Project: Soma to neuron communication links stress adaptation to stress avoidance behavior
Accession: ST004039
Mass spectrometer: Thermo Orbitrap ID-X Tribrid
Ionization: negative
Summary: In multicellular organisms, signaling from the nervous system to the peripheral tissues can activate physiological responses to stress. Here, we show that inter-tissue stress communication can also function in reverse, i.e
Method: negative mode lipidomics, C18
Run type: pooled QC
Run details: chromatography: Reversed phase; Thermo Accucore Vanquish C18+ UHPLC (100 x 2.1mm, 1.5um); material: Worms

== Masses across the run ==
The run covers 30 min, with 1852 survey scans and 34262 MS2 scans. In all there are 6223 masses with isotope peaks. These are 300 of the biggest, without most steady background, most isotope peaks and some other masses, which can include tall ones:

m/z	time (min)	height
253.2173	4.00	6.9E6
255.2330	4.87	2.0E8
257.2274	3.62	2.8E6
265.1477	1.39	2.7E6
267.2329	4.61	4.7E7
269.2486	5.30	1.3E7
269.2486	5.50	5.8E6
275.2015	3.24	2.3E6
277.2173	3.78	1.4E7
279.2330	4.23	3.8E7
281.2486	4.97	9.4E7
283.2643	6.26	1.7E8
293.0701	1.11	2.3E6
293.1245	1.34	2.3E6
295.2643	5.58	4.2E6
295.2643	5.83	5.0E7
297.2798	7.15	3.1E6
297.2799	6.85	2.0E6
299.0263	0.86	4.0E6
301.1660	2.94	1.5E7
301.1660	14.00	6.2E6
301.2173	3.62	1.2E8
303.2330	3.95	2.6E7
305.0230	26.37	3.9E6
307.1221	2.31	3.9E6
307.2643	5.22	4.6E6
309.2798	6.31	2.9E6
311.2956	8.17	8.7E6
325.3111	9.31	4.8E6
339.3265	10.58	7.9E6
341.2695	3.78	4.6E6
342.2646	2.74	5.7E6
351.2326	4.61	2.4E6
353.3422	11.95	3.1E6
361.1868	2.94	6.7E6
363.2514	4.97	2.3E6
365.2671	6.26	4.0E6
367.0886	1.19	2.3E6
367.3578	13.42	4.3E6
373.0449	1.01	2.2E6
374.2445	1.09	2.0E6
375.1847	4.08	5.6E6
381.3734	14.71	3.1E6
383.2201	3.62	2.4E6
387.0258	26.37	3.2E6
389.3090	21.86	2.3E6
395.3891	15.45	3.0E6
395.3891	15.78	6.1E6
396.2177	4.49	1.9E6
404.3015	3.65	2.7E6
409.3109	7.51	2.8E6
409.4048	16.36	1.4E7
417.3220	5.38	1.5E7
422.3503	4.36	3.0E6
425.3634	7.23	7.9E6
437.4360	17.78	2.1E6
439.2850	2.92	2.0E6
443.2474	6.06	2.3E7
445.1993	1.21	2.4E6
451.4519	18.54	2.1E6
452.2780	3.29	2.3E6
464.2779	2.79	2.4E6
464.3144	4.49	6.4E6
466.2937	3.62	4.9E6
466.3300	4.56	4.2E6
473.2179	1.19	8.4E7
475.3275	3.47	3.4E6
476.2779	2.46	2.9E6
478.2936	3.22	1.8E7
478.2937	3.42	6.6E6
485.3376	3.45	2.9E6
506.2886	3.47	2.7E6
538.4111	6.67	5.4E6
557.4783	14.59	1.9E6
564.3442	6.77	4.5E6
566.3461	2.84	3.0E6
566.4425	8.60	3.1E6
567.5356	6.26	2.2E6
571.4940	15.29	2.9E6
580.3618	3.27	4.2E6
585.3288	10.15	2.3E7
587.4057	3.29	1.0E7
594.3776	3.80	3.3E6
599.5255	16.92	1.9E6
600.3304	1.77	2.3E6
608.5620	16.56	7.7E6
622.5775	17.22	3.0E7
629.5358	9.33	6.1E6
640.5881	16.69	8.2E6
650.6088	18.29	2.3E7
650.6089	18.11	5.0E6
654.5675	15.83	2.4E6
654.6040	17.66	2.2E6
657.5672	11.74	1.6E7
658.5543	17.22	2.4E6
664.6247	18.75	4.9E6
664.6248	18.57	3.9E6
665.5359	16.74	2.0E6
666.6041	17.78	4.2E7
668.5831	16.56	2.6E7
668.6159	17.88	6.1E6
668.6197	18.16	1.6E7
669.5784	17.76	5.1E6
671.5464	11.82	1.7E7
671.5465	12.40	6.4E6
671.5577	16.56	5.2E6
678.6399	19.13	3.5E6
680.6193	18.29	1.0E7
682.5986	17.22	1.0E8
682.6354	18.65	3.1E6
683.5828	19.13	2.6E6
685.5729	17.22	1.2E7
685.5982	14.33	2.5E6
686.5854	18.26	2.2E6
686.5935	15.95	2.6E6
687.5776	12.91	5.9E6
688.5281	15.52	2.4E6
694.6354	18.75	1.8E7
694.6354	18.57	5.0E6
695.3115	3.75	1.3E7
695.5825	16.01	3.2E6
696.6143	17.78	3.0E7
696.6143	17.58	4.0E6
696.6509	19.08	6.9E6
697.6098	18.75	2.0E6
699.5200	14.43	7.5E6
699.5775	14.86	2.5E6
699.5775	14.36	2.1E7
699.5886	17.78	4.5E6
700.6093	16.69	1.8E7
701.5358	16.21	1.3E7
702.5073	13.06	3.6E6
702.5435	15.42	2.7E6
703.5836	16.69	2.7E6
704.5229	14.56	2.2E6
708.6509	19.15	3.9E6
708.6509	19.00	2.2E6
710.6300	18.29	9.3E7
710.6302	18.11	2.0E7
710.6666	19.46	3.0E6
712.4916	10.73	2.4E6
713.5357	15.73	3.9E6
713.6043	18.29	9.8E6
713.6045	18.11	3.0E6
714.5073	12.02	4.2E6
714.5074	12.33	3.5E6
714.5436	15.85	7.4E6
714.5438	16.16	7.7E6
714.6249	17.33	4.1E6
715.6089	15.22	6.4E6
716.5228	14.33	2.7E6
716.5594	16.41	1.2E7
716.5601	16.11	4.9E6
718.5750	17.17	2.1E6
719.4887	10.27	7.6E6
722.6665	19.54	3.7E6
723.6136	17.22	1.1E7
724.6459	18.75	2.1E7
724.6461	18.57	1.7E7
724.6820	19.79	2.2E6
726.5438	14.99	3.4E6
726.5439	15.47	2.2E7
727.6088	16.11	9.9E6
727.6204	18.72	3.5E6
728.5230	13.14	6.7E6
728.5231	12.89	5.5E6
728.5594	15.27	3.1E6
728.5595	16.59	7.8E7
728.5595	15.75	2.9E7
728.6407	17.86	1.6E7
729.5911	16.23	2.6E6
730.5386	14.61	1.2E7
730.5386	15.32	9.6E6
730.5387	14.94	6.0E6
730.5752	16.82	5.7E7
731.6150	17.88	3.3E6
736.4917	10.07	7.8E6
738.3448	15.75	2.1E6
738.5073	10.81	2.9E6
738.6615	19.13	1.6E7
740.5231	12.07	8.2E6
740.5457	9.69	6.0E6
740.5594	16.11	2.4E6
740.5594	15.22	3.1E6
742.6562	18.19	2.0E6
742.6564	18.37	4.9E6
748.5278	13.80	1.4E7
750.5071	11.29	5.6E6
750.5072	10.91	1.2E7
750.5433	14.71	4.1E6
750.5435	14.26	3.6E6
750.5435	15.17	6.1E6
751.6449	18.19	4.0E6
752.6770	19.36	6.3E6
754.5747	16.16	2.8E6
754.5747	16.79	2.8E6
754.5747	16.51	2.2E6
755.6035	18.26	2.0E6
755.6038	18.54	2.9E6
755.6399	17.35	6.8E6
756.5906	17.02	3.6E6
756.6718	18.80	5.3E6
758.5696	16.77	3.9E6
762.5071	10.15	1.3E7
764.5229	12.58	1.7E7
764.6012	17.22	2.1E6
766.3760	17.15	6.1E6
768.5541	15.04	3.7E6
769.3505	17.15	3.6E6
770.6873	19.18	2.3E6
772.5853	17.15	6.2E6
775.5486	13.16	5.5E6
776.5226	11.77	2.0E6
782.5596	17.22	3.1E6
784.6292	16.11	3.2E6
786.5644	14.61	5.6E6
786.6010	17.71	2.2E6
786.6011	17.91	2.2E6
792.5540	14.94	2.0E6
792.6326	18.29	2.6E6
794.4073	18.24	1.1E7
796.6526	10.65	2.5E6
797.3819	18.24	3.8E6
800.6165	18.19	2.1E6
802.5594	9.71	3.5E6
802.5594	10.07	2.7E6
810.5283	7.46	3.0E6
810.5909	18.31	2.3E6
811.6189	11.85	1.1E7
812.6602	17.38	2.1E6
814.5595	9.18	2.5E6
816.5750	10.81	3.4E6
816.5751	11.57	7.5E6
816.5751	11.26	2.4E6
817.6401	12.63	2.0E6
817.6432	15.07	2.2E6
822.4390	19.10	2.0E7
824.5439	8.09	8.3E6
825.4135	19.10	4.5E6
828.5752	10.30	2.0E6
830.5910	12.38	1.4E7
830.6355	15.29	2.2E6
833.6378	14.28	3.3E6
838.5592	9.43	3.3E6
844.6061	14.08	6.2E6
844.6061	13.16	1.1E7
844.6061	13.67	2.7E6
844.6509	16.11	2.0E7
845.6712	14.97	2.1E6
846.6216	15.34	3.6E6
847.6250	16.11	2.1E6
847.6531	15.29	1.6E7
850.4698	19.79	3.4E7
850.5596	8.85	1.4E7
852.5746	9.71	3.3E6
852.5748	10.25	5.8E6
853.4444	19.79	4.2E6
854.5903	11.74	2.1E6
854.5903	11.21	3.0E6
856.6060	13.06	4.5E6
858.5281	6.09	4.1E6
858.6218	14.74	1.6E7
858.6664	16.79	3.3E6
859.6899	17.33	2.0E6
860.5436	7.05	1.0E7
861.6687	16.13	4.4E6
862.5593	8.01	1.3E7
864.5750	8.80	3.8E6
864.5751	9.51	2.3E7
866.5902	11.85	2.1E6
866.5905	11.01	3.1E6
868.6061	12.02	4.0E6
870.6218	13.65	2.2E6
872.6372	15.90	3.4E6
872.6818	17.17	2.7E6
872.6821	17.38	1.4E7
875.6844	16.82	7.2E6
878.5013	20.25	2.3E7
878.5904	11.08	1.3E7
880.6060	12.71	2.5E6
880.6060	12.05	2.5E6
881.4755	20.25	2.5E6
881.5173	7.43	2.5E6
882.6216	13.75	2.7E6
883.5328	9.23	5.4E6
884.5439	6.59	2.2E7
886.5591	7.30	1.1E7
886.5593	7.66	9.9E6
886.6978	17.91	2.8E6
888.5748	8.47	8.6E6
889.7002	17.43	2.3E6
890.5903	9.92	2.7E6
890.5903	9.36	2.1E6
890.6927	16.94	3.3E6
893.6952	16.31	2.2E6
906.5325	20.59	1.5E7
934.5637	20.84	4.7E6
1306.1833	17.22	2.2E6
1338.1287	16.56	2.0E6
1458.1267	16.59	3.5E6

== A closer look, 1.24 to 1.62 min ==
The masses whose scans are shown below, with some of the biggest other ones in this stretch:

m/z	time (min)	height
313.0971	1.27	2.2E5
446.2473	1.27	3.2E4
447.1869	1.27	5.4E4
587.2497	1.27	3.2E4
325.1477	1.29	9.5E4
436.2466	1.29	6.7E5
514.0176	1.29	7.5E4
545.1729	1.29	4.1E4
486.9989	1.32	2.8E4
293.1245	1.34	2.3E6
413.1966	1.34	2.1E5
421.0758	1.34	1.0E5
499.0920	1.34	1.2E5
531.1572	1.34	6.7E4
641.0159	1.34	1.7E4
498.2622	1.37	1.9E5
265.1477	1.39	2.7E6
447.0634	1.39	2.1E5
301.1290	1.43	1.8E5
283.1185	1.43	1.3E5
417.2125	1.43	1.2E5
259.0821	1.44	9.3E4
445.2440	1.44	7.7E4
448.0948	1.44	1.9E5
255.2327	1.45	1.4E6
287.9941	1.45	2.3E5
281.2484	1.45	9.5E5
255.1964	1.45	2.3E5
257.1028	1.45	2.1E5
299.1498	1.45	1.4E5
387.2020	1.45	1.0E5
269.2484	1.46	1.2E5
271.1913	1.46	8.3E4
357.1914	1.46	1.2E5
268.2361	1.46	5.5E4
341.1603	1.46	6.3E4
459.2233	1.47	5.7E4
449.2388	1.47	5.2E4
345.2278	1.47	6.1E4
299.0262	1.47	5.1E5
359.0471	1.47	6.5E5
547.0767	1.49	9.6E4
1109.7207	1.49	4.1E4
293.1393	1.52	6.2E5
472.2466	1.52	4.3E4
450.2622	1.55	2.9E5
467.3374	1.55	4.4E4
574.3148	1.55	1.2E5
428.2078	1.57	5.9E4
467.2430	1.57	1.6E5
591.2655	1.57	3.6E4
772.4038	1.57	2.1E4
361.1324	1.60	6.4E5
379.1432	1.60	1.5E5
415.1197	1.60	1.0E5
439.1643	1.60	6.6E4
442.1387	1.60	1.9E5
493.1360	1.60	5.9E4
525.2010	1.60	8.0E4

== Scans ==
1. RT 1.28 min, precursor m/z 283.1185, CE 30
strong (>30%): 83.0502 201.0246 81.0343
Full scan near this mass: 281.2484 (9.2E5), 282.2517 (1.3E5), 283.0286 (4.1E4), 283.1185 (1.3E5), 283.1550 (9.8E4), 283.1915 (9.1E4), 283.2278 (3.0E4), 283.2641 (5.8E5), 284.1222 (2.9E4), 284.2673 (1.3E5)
The ion is C14H19O6-.
Peak assignments: 81.0343 C5H5O-; 83.0502 C5H7O-

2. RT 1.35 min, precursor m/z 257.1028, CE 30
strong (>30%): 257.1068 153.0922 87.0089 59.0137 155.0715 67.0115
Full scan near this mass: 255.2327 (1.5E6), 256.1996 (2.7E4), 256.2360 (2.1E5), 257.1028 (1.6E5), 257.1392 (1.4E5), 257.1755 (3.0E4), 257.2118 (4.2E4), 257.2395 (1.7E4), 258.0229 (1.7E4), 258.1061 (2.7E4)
The ion is C12H17O6-.
Peak assignments: 59.0137 C2H3O2-; 87.0089 C3H3O3-; 153.0922 C9H13O2-; 155.0715 C8H11O3-

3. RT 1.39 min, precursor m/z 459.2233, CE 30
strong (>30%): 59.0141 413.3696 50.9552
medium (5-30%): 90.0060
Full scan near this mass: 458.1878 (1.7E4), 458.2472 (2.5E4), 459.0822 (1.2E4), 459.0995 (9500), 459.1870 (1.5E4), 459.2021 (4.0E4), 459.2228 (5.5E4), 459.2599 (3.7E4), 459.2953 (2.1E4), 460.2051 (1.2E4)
The ion is C22H35O10-. This scan alone may not settle the call. The spectrum may be mixed.
Peak assignments: 59.0141 C2H3O2-

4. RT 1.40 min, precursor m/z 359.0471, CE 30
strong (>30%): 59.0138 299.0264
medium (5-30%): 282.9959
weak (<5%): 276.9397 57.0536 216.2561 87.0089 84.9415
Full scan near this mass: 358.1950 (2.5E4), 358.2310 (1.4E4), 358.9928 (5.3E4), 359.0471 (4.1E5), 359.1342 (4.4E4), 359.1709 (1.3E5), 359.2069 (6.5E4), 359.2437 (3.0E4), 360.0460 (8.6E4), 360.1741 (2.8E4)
Neutral losses: C2H4O2 to 299.0264. Candidate ion formulas, none certain: C22H12ClO3-, score 0.22. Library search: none.

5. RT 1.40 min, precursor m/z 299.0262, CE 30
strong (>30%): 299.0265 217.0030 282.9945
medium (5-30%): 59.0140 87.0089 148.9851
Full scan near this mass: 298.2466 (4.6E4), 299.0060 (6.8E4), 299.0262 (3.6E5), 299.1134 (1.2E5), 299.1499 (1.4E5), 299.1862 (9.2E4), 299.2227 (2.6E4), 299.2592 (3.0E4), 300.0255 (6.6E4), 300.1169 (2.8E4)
No confident formula. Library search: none. The spectrum may be mixed.

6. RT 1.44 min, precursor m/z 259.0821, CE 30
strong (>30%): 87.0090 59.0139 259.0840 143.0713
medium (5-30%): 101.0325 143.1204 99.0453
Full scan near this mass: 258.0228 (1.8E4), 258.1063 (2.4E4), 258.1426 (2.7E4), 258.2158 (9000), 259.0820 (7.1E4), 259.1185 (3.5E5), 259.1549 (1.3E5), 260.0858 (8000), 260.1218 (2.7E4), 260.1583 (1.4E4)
Candidate ion formulas, none certain: C11H15O7-, score 0.95. If right, neutral C11H16O7, [M-H]-. Under C11H15O7-: assigned product ions: 143.0713 C7H11O3-, 99.0453 C5H7O2-, 87.0090 C3H3O3-, 59.0139 C2H3O2-. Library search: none. The spectrum may be mixed.

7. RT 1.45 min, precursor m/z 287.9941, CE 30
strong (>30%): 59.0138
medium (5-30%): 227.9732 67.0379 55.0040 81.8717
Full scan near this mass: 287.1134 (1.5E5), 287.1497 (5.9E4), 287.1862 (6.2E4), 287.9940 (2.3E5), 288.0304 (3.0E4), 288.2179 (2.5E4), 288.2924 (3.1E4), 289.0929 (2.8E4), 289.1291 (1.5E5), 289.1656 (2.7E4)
Neutral losses: C2H4O2 to 227.9732. No confident formula. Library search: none.

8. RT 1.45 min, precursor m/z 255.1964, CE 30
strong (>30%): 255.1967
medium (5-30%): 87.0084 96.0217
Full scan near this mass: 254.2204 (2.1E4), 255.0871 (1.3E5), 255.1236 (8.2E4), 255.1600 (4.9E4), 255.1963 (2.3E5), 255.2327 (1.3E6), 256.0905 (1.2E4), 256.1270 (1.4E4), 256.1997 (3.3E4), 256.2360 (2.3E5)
Tentative composition C15H27O3-. This scan alone may not settle the call. The spectrum may be mixed.
Peak assignments: 87.0084 C3H3O3-; 96.0217 C5H4O2-•; 255.1967 C15H27O3- precursor

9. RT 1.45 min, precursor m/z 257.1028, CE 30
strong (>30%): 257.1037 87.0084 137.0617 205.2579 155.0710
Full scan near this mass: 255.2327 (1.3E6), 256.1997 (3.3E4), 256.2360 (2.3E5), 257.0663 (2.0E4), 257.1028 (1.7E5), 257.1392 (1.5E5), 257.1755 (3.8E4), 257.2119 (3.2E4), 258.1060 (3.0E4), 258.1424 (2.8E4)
Tentative composition C12H17O6-. The spectrum may be mixed.
Peak assignments: 87.0084 C3H3O3-; 137.0617 C8H9O2-; 155.0710 C8H11O3-; 257.1037 C12H17O6- precursor

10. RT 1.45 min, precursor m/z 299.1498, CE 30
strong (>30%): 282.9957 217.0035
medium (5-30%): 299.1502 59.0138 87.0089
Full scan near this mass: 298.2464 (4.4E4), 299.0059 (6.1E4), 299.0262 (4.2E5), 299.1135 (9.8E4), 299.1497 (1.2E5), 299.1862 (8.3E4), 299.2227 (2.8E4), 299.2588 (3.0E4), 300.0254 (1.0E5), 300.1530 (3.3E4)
Tentative composition C15H23O6-. This ion alone may not settle the call. The spectrum may be mixed.

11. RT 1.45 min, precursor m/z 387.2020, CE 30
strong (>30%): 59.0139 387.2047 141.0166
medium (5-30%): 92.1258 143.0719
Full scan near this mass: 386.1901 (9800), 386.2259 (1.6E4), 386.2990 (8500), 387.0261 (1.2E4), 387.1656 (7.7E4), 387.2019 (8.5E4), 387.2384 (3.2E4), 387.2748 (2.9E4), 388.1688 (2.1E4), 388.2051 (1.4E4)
Tentative composition C19H31O8-. The spectrum may be mixed.
Peak assignments: 59.0139 C2H3O2-; 143.0719 C7H11O3-; 387.2047 C19H31O8- precursor

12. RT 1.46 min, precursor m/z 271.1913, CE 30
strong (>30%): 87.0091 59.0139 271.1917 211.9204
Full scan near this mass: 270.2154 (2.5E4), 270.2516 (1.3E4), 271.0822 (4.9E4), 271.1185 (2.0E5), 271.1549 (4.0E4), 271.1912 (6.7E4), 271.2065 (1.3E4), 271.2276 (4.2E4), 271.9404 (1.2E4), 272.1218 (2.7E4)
The ion is C15H27O4-.
Peak assignments: 59.0139 C2H3O2-; 87.0091 C3H3O3-; 271.1917 C15H27O4- precursor

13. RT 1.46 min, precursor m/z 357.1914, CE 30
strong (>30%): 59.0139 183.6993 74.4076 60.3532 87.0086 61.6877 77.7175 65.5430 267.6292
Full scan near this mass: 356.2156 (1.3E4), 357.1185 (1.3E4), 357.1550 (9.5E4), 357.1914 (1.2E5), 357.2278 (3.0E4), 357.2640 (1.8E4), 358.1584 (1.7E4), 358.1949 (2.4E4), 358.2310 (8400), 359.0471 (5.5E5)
The ion is C18H29O7-. Some main peaks are unassigned, so the spectrum may be mixed. The spectrum may be mixed.

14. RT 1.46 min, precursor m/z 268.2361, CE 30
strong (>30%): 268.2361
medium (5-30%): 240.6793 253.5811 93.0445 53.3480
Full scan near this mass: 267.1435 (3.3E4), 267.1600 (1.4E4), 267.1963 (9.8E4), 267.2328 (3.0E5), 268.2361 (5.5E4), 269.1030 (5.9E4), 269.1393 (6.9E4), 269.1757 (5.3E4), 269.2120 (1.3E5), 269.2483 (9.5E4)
The ion is C17H31O2-. The selected precursor is its M+1 isotope peak.

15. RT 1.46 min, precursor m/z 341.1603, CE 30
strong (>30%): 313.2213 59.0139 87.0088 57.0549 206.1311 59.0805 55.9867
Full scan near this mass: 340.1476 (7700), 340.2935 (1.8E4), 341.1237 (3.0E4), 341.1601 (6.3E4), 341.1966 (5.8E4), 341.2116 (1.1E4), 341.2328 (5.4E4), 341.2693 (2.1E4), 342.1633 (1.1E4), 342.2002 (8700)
Tentative composition C17H25O7-. This scan alone may not settle the call. The spectrum may be mixed.

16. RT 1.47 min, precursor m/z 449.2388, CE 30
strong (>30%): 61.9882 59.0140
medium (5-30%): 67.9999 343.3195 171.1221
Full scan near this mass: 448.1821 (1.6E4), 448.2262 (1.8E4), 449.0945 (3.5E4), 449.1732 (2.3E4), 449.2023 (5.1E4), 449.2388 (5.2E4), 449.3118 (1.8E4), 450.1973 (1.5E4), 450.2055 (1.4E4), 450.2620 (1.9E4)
Tentative composition C21H37O10-. This ion alone may not settle the call. Some main peaks are unassigned, so the spectrum may be mixed. The spectrum may be mixed.

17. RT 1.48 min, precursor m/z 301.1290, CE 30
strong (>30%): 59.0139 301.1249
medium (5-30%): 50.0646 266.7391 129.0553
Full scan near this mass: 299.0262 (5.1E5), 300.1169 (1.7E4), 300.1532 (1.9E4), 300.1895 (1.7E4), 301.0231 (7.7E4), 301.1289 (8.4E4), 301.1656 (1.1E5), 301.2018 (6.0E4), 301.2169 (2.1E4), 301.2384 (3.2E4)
The ion is C14H21O7-.
Peak assignments: 59.0139 C2H3O2-; 129.0553 C6H9O3-

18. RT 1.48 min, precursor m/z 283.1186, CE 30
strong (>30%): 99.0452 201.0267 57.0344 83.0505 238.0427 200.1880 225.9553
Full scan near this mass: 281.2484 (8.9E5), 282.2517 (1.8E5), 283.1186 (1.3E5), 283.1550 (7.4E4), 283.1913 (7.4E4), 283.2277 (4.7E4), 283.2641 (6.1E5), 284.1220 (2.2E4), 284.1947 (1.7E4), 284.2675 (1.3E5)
Tentative composition C14H19O6-. This scan alone may not settle the call. The spectrum may be mixed.

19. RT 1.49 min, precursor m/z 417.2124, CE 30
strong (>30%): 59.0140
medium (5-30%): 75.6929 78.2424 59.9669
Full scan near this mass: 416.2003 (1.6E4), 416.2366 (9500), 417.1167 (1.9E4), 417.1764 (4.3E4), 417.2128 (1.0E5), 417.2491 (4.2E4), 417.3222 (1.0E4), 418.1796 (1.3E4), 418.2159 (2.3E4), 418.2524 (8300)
The ion is C20H33O9-. This scan alone may not settle the call. The spectrum may be mixed.
Peak assignments: 59.0140 C2H3O2-

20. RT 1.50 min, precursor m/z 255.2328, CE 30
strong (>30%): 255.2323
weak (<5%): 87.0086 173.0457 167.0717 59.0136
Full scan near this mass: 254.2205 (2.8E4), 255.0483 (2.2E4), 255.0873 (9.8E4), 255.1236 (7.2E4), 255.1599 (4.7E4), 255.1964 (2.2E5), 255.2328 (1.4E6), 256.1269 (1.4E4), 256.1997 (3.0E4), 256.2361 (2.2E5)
Tentative composition C16H31O2-.

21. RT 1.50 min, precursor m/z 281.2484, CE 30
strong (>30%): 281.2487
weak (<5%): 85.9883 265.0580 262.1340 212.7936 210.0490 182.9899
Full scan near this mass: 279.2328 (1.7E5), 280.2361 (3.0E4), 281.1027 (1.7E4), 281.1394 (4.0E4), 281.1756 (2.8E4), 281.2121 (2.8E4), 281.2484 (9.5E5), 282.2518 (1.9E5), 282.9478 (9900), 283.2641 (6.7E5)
Tentative composition C18H33O2-.

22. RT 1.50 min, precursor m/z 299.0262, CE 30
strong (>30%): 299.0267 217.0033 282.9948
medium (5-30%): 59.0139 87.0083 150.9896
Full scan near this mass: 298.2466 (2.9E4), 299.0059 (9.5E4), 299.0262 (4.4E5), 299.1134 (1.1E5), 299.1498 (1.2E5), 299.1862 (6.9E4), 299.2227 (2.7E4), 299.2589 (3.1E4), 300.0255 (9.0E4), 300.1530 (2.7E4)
No confident formula. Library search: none. The spectrum may be mixed.

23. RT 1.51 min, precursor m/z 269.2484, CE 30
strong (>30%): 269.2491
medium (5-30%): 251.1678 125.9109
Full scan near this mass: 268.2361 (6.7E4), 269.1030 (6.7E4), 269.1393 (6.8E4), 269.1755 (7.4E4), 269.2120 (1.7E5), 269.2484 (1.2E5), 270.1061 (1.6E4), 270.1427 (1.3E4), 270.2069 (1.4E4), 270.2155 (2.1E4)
Tentative composition C17H33O2-. This scan alone may not settle the call. The spectrum may be mixed.

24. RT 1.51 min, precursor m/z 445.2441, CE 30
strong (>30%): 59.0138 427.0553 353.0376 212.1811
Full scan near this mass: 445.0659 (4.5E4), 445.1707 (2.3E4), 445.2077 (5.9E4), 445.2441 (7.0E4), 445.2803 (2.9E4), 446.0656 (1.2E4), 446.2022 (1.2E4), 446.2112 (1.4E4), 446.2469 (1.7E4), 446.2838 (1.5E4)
Tentative composition C22H37O9-. This ion alone may not settle the call. Some main peaks are unassigned, so the spectrum may be mixed. The spectrum may be mixed.

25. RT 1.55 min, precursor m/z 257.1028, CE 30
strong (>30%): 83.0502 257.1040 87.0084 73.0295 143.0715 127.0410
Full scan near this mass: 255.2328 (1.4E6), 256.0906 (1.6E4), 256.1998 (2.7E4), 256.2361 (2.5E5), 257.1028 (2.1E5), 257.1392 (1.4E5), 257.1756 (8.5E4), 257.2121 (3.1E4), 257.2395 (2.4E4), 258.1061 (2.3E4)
The ion is C12H17O6-.
Peak assignments: 73.0295 C3H5O2-; 83.0502 C5H7O-; 87.0084 C3H3O3-; 127.0410 C6H7O3-; 143.0715 C7H11O3-; 257.1040 C12H17O6- precursor

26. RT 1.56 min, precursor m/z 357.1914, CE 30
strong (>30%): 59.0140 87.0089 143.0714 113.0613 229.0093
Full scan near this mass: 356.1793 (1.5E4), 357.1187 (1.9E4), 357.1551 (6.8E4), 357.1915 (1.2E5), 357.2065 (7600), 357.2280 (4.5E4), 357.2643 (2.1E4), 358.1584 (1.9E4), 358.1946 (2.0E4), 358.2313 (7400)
The ion is C18H29O7-.
Peak assignments: 59.0140 C2H3O2-; 87.0089 C3H3O3-; 113.0613 C6H9O2-; 143.0714 C7H11O3-

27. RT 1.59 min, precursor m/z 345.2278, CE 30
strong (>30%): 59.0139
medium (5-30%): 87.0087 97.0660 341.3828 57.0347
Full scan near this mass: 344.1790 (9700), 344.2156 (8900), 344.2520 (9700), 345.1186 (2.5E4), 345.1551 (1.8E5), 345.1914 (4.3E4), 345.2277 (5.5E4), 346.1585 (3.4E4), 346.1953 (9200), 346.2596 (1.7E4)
The ion is C18H33O6-.
Peak assignments: 57.0347 C3H5O-; 59.0139 C2H3O2-; 87.0087 C3H3O3-; 97.0660 C6H9O-

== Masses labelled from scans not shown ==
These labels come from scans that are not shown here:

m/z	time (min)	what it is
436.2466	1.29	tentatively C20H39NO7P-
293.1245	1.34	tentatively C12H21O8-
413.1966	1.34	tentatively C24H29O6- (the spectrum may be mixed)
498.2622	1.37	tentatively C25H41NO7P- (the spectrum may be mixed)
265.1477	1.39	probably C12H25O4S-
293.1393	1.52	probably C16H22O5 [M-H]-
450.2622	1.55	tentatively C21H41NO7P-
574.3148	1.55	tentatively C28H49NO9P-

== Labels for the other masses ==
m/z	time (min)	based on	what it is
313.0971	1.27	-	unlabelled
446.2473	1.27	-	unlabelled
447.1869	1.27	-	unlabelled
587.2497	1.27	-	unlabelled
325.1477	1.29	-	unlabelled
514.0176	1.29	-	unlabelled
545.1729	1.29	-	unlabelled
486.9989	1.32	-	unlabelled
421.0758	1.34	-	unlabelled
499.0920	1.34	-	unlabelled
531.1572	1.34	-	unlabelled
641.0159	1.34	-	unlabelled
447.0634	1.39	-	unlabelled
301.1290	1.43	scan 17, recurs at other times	C14H21O7- (perhaps background, or a peak's tail)
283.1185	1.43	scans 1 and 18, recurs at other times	C14H19O6- (perhaps background, or a peak's tail)
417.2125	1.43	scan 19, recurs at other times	probably C20H33O9- (the spectrum may be mixed) (perhaps background, or a peak's tail)
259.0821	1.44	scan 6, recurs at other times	unlabelled (perhaps background, or a peak's tail)
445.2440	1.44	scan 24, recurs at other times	tentatively C22H37O9- (the spectrum may be mixed) (perhaps background, or a peak's tail)
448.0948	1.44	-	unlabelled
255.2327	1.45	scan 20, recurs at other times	tentatively C16H31O2- (perhaps background, or a peak's tail)
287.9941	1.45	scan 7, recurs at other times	unlabelled (perhaps background, or a peak's tail)
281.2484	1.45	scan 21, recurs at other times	tentatively C18H33O2- (perhaps background, or a peak's tail)
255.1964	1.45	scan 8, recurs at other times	tentatively C15H27O3- (the spectrum may be mixed) (perhaps background, or a peak's tail)
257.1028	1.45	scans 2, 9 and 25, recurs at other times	C12H17O6- (perhaps background, or a peak's tail)
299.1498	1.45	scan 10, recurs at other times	tentatively C15H23O6- (the spectrum may be mixed) (perhaps background, or a peak's tail)
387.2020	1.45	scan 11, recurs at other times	tentatively C19H31O8- (the spectrum may be mixed) (perhaps background, or a peak's tail)
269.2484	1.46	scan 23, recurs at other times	tentatively C17H33O2- (the spectrum may be mixed) (perhaps background, or a peak's tail)
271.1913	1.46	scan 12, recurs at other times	C15H27O4- (perhaps background, or a peak's tail)
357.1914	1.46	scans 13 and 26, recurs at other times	probably C18H29O7- (the spectrum may be mixed) (perhaps background, or a peak's tail)
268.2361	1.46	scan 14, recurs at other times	perhaps an isotope peak of C17H31O2- (perhaps background, or a peak's tail)
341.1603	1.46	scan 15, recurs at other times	tentatively C17H25O7- (the spectrum may be mixed) (perhaps background, or a peak's tail)
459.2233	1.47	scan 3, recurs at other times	probably C22H35O10- (the spectrum may be mixed) (perhaps background, or a peak's tail)
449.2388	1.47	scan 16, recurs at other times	tentatively C21H37O10- (the spectrum may be mixed) (perhaps background, or a peak's tail)
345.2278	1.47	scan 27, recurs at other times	C18H33O6- (perhaps background, or a peak's tail)
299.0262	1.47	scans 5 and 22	unlabelled
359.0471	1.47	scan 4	unlabelled
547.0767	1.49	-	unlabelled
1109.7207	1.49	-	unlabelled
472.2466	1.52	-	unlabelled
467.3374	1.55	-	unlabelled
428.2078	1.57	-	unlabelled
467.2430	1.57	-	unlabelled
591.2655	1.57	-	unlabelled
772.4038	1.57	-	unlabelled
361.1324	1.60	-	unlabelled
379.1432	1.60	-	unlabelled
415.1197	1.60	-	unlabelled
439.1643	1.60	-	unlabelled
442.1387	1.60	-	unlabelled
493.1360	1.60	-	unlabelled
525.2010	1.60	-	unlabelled